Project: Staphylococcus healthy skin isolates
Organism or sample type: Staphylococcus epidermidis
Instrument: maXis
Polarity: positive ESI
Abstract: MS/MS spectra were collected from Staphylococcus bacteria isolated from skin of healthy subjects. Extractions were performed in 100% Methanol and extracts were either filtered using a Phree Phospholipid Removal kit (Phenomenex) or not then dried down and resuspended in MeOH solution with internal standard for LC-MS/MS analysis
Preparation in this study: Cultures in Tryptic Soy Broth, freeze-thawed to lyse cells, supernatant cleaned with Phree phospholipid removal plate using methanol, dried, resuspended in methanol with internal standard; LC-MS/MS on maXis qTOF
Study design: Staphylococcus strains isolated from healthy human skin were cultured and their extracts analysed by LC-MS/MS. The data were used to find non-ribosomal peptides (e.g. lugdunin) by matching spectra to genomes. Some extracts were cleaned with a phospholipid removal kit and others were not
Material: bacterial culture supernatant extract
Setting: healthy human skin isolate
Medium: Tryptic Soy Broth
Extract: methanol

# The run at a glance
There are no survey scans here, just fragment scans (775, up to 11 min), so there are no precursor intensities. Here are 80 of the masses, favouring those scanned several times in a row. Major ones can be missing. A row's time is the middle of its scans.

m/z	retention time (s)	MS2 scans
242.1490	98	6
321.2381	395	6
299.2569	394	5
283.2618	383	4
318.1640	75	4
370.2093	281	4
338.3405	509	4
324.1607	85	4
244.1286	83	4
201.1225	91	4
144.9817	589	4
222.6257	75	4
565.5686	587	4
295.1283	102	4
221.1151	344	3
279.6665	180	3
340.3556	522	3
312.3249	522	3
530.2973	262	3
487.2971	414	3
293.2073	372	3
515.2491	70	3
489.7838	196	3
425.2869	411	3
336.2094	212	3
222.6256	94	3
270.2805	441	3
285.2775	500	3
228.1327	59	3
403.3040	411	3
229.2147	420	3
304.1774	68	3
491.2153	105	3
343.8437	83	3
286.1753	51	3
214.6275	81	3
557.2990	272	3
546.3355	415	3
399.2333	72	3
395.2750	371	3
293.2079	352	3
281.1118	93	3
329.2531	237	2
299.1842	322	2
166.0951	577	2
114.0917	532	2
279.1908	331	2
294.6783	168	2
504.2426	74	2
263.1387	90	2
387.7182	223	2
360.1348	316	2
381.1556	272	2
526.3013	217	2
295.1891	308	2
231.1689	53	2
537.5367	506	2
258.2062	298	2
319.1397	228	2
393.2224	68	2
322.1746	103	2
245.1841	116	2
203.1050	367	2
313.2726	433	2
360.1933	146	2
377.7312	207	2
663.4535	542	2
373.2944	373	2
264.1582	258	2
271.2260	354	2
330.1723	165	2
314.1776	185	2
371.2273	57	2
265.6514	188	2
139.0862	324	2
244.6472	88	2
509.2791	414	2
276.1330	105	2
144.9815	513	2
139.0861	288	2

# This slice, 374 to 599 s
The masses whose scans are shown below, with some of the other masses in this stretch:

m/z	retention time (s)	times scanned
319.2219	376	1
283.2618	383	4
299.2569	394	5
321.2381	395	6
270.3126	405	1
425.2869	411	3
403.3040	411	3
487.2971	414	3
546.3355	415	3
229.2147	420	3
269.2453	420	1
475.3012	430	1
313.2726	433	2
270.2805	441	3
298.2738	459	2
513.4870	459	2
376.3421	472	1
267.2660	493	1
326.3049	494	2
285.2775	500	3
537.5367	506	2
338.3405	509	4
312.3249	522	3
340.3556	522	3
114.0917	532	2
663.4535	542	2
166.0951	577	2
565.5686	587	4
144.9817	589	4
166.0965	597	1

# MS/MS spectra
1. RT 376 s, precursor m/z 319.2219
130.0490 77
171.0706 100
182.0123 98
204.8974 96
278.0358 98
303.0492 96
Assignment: Composition C18H32NaO3+; not identified further. Another ion of the same compound would help confirm this.

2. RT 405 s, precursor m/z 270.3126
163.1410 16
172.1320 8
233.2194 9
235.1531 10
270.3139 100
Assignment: Best ion formula, uncertain: C18H40N+. This scan alone may not settle the call.

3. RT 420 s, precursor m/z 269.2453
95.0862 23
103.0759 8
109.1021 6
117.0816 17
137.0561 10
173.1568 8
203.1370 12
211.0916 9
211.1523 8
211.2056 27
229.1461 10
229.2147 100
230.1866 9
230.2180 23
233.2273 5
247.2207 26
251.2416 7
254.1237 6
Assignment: Small ions: 109.1021 C8H13+, 95.0862 C7H11+. Candidate ion formulas, none certain: C17H33O2+, score 0.36. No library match.

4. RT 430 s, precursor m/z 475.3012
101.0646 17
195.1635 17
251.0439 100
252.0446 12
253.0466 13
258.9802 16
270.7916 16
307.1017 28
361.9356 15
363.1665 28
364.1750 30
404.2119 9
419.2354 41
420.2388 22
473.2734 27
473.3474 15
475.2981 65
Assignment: Losses from the precursor: C4H8 to 419.2354. Composition C28H44O4P+; not identified further. This scan alone may not settle the call.

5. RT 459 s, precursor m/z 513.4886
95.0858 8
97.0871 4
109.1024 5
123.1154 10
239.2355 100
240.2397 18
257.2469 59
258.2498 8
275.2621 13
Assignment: Composition C32H65O4+; not identified further. Confidence 1.00. Likely class: Fatty Acyls.

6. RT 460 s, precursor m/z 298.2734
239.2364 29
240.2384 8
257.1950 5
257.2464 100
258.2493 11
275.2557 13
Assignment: Composition C18H36NO2+; not identified further. Confidence 0.95.

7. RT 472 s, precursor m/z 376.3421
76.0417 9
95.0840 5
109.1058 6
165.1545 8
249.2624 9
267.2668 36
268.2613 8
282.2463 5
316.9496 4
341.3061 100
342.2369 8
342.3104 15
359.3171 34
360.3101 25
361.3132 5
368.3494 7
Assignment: Composition C21H46NO4+; not identified further. Confidence 1.00. Likely class: Glycerolipids.

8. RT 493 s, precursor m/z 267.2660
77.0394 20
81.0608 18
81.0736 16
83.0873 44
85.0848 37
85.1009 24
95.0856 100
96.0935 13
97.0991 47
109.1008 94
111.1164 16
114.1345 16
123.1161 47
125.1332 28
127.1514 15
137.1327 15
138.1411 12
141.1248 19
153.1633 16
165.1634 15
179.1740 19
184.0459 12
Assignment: Best ion formula, uncertain: C18H35O+. Confidence 0.79.

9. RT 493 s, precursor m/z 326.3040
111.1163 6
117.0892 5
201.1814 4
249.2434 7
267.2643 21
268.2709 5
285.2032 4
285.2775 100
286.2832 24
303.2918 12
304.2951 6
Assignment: Peaks explained: 285.2775 C18H37O2+, 117.0892 C6H13O2+, 111.1163 C8H15+. Composition C20H40NO2+; not identified further. Confidence 0.95.

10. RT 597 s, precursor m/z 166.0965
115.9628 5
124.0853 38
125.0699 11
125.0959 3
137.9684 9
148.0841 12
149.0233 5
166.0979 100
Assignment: Ion C8H12N3O+, likely [M+H]+ of C8H11N3O; structure open. Confidence 0.95.
Ranked candidates for C8H11N3O [M+H]+:
- N-(4,6-dimethylpyrimidin-2-yl)acetamide, CC(=O)Nc1nc(C)cc(C)n1 (5%)
- N-(2,5-dimethylpyrimidin-4-yl)acetamide, CC(=O)Nc1nc(C)ncc1C (in silico) (5%)
- something else (90%)

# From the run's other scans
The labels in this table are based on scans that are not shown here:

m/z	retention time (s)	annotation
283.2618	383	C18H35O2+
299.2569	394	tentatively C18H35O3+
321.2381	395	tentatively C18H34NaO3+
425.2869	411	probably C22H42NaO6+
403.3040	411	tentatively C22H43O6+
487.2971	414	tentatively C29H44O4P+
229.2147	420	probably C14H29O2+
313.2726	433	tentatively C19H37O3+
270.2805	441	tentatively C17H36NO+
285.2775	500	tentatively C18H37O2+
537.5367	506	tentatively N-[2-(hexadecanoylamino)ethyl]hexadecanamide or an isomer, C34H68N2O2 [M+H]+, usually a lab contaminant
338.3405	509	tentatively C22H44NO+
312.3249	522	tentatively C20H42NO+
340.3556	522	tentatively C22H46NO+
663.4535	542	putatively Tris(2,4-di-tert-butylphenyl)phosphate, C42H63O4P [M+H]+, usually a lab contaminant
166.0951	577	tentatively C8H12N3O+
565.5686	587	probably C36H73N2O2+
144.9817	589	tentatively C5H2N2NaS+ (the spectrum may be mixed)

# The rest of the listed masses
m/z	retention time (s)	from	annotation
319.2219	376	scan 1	probably C18H32NaO3+
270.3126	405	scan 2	tentatively C18H40N+
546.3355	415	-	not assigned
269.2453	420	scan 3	not assigned
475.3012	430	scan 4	probably C28H44O4P+
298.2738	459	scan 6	C18H36NO2+
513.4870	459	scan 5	C32H65O4+
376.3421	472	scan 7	C21H46NO4+
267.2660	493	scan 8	tentatively C18H35O+
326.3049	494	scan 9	C20H40NO2+
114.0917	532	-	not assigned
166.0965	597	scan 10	probably C8H11N3O [M+H]+